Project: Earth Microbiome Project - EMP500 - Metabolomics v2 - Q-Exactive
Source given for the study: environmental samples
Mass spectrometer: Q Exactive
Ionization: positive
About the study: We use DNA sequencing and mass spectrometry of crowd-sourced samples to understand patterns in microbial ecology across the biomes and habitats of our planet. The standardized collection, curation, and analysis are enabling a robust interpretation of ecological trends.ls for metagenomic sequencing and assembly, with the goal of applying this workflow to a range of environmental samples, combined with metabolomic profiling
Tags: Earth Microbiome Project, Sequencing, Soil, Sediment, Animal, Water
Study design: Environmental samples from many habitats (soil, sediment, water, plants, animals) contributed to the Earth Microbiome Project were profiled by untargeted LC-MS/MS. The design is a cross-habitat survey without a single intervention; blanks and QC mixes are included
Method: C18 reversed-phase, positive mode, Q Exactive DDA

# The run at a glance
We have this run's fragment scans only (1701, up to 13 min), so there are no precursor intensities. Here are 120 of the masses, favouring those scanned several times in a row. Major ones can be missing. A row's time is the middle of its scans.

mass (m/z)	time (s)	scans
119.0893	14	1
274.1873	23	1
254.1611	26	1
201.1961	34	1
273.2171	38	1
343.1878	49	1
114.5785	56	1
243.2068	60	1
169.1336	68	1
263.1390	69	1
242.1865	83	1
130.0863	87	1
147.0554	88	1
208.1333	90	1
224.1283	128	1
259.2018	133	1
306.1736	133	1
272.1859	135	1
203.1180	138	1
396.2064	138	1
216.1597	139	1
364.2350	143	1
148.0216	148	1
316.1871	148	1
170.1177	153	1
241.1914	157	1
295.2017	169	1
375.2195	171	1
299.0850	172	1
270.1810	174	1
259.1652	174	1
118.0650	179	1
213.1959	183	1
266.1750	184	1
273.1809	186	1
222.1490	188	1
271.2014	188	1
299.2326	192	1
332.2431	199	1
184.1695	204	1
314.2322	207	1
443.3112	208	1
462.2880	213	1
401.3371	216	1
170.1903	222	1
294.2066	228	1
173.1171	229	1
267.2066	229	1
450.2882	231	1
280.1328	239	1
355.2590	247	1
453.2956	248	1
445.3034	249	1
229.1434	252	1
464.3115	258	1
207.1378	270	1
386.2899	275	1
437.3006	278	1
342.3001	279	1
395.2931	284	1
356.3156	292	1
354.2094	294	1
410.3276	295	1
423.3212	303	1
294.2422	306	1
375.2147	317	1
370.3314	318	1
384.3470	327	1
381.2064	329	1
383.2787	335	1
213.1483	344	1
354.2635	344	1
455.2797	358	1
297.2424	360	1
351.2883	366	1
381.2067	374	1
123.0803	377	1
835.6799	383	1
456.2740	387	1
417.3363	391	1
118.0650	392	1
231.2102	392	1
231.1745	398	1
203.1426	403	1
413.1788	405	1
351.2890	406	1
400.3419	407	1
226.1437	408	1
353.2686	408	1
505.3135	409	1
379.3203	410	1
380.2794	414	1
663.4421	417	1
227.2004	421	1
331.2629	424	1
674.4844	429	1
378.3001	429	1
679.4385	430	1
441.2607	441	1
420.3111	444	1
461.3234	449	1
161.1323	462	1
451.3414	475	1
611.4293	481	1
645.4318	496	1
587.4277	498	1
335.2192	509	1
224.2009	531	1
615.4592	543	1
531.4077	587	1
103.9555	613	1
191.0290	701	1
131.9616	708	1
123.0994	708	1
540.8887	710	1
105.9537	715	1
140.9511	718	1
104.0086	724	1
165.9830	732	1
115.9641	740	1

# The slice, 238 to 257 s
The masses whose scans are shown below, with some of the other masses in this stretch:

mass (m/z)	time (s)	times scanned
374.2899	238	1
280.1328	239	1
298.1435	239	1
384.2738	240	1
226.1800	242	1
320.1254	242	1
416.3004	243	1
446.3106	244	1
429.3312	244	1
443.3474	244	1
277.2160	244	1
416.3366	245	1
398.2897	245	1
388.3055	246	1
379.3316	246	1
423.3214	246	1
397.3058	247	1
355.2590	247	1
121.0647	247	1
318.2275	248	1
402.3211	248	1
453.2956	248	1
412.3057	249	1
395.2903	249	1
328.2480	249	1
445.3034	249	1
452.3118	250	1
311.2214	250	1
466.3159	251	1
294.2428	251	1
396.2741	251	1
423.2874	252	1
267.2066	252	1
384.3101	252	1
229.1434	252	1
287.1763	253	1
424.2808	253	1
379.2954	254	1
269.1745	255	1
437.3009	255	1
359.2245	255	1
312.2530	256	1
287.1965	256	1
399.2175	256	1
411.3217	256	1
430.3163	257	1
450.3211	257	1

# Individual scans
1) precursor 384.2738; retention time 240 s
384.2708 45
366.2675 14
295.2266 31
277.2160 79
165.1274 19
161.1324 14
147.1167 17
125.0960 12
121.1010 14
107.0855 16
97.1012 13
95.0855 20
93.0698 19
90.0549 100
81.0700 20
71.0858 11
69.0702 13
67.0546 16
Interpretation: C21H38NO5+; most likely C21H37NO5 as [M+H]+. No structure assigned. Confidence 0.78.

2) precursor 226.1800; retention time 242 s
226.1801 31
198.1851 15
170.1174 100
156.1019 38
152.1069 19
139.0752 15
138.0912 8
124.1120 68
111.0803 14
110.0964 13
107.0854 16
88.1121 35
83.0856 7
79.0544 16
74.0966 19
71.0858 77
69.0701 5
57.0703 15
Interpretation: Fragment formulas: 170.1174 C9H16NO2+, 156.1019 C8H14NO2+, 124.1120 C8H14N+, 71.0858 C5H11+. Ion formula C13H24NO2+; adduct and structure open. Confidence 0.98.

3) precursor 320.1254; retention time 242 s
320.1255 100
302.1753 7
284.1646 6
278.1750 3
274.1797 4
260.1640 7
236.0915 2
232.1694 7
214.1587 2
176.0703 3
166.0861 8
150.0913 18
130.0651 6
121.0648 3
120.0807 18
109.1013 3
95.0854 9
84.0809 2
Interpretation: C18H19NNaO3+; most likely C18H19NO3 as [M+Na]+. No structure assigned. This ion alone may not settle the call. Confidence 0.86.

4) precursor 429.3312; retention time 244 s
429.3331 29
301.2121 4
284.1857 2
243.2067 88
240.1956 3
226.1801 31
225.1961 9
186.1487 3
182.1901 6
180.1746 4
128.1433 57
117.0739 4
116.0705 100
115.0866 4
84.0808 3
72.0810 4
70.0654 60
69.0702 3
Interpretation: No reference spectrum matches. Candidate ion formulas, none certain: C23H45N2O5+, score 0.33. Fragments with one fitting formula: 128.1433 C8H18N+, 116.0705 C5H10NO2+, 70.0654 C4H8N+.

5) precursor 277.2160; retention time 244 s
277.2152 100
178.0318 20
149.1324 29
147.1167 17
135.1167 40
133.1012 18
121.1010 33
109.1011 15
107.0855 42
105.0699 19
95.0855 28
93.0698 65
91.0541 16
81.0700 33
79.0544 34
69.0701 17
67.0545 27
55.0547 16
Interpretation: The ion is best explained as C18H29O2+.

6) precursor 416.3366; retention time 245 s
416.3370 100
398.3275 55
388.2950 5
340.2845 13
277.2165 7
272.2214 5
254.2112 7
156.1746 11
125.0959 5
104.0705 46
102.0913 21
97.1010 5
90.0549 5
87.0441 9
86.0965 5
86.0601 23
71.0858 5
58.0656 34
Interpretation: C23H46NO5+; most likely C23H45NO5 as [M+H]+. No structure assigned. Confidence 0.74.
Candidates for C23H45NO5 [M+H]+, with the chance of each:
0.07 CCC1OC(=O)C(C)CC(C)C(C)C(C)(O)CC(C)CN(C)C(C)C(O)C1(C)O
0.04 CCC1CC(=O)C(C)C(O)C(C)CC(C)(O)CC(C)CN(C)C(C)C(O)C1(C)O
0.89 not listed

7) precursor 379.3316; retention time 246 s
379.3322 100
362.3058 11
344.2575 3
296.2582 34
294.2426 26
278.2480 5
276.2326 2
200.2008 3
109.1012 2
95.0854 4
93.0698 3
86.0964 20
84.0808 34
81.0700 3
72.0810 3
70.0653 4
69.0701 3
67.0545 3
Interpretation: Assigned product ions: 296.2582 C18H34NO2+, 84.0808 C5H10N+. Ion formula C23H43N2O2+; adduct and structure open. Confidence 0.97.

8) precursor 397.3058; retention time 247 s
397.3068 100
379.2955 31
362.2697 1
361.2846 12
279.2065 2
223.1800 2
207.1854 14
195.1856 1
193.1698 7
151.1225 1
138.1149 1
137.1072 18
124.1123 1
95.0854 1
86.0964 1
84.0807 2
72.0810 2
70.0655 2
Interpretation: Ion formula C22H41N2O4+; adduct and structure open. Confidence 0.98.

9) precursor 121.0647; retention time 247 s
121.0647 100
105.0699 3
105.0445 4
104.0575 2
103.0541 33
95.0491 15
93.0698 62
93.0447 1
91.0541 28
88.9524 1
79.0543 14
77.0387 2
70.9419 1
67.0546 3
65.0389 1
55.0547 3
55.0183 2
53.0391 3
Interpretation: Ion formula C8H9O+; adduct and structure open. Confidence 1.00.

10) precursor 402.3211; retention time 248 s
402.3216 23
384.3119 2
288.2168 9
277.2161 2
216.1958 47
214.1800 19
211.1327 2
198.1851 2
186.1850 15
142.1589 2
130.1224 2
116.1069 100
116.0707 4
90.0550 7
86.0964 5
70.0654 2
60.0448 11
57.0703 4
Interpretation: Ion C22H44NO5+; neutral C22H43NO5, RDBE 2; structure open.

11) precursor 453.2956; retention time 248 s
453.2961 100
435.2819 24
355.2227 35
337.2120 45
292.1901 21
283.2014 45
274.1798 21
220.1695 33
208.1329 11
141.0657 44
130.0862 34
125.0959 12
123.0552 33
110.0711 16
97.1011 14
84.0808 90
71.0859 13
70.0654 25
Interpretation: Assigned ions: 283.2014 C15H27N2O3+, 84.0808 C5H10N+. Ion formula C24H41N2O6+; adduct and structure open. Confidence 0.98.

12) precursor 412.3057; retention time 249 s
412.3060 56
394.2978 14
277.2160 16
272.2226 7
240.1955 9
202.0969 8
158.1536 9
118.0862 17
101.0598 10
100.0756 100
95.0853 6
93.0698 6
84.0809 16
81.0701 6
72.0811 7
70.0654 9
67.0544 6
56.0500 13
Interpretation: C23H42NO5+; most likely C23H41NO5 as [M+H]+. No structure assigned. Confidence 0.83.

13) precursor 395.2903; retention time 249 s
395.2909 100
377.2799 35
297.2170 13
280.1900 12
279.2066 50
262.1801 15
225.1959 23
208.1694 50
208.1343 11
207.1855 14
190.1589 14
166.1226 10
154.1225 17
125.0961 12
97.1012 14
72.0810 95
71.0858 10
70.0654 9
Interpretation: Fragments: 377.2799 C22H37N2O3+, 279.2066 C16H27N2O2+, 225.1959 C13H25N2O+, 208.1694 C13H22NO+, 154.1225 C9H16NO+, 72.0810 C4H10N+. Ion formula C22H39N2O4+; adduct and structure open. Confidence 0.96.

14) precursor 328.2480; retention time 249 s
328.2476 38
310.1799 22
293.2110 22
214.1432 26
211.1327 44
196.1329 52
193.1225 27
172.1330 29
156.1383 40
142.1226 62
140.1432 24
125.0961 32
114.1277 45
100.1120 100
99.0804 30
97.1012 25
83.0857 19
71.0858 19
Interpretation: Ion formula C18H34NO4+; adduct and structure open. Confidence 0.92.

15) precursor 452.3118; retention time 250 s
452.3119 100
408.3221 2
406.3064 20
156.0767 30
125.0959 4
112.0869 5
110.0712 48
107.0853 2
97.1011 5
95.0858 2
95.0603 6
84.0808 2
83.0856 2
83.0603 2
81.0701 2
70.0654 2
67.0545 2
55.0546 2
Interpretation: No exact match. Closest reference: FA 14:1 amide of histidine ([M+H]+ 364.2595), shifted by +88.0524 (+C4H8O2). Ion C24H42N3O5+, neutral C24H41N3O5. The formula is firmer than the structure.

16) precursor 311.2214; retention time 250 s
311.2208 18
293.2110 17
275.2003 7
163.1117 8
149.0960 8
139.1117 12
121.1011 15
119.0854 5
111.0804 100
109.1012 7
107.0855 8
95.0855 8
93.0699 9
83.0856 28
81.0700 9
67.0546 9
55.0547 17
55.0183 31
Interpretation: Assigned ions: 111.0804 C7H11O+, 83.0856 C6H11+, 55.0183 C3H3O+. Ion formula C18H31O4+; adduct and structure open. Confidence 0.99.

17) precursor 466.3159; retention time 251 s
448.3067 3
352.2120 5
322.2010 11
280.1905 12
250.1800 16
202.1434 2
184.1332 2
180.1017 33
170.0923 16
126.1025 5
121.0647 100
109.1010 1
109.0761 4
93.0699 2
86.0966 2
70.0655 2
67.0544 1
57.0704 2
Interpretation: Best ion formula, uncertain: C26H44NO6+. Confidence 0.51.

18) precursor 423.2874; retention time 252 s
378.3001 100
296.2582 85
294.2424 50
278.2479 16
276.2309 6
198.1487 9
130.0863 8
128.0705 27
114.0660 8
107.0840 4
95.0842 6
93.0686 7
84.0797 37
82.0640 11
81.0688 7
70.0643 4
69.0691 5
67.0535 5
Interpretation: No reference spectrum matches. Formula: undetermined. Fragments with one fitting formula: 130.0863 C6H12NO2+, 128.0705 C6H10NO2+, 114.0660 C4H8N3O+.

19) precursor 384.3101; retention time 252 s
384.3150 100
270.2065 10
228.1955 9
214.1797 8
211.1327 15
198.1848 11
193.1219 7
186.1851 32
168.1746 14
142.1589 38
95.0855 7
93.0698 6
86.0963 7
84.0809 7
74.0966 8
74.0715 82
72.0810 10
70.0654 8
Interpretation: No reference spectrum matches. Formula: undetermined. Fragments with one fitting formula: 168.1746 C11H22N+, 142.1589 C9H20N+, 74.0966 C4H12N+, 74.0715 C2H8N3+, 72.0810 C4H10N+.

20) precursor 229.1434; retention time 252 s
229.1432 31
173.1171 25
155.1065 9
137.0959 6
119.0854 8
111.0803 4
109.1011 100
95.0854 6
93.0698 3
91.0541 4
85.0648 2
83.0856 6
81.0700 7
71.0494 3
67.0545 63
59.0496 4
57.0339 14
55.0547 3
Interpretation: C12H21O4+; most likely C12H20O4 as [M+H]+. No structure assigned. Confidence 0.96.

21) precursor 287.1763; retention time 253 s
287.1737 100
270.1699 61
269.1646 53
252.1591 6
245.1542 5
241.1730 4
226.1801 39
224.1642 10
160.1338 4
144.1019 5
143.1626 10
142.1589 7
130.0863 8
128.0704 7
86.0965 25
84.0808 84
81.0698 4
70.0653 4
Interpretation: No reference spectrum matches. Formula: undetermined. Losses from the precursor: H2O to 269.1646. Fragments with one fitting formula: 130.0863 C6H12NO2+, 128.0704 C6H10NO2+, 86.0965 C5H12N+, 84.0808 C5H10N+, 70.0653 C4H8N+.

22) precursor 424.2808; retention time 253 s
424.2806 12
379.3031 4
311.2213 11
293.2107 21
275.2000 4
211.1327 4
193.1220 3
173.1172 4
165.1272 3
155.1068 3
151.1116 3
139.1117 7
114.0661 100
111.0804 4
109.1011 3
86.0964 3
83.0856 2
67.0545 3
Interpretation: Fragments: 311.2213 C18H31O4+, 293.2107 C18H29O3+, 211.1327 C12H19O3+, 139.1117 C9H15O+, 114.0661 C4H8N3O+, 111.0804 C7H11O+. Level 4: C22H37N3O5 | [M+H]+.

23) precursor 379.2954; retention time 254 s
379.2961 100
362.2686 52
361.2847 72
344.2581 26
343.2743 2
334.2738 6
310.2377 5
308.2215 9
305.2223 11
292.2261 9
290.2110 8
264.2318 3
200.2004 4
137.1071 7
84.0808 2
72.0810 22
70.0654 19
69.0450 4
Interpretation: C22H39N2O3+; most likely C22H38N2O3 as [M+H]+. No structure assigned. Confidence 0.70.

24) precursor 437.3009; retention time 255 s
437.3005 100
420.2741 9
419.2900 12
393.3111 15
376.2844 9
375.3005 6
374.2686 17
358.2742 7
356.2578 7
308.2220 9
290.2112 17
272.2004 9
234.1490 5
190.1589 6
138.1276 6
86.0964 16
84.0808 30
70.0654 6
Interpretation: Assigned ions: 419.2900 C24H39N2O4+, 393.3111 C23H41N2O3+, 374.2686 C23H36NO3+, 290.2112 C18H28NO2+, 86.0964 C5H12N+, 84.0808 C5H10N+. C24H41N2O5+; most likely C24H40N2O5 as [M+H]+. No structure assigned. Confidence 0.83.

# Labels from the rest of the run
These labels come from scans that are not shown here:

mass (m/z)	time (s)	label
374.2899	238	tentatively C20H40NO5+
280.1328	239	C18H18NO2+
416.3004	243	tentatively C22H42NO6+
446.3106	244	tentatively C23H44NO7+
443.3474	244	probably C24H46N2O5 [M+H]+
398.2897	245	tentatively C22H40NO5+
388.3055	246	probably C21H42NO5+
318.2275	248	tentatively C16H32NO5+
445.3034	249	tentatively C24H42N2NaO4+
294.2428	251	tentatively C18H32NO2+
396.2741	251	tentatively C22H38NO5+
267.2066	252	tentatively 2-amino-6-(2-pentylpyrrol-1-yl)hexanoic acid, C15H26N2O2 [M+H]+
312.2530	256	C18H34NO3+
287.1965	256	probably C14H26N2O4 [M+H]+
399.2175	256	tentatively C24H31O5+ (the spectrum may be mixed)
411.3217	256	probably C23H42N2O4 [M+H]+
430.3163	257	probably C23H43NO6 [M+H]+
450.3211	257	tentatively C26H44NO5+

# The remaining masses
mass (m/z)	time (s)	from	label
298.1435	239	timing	probably [M+H]+ of the molecule that gives 320.1254 (C18H19NO3)
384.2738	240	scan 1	probably C21H37NO5 [M+H]+
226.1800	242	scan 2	C13H24NO2+
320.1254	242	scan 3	probably C18H19NO3 [M+Na]+
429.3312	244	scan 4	unassigned
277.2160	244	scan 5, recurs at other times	C18H29O2+ (perhaps background, or a peak's tail)
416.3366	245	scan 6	probably C23H45NO5 [M+H]+
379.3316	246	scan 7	C23H43N2O2+
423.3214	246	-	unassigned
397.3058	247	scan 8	C22H41N2O4+
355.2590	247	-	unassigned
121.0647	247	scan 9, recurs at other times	C8H9O+ (perhaps background, or a peak's tail)
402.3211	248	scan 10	C22H44NO5+
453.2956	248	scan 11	C24H41N2O6+
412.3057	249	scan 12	probably C23H41NO5 [M+H]+
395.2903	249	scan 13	C22H39N2O4+
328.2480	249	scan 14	C18H34NO4+
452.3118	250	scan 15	probably C24H41N3O5 [M+H]+
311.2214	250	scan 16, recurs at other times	C18H31O4+ (perhaps background, or a peak's tail)
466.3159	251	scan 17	tentatively C26H44NO6+
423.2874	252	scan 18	unassigned
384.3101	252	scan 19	unassigned
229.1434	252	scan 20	probably C12H20O4 [M+H]+
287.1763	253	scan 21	unassigned
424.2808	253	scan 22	probably C22H37N3O5 [M+H]+
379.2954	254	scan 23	probably C22H38N2O3 [M+H]+
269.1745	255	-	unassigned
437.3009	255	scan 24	probably C24H40N2O5 [M+H]+
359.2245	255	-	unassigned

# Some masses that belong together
- At 242 s, 2 masses probably come from one molecule, C18H19NO3: 320.1254 [M+Na]+ and 298.1435 [M+H]+.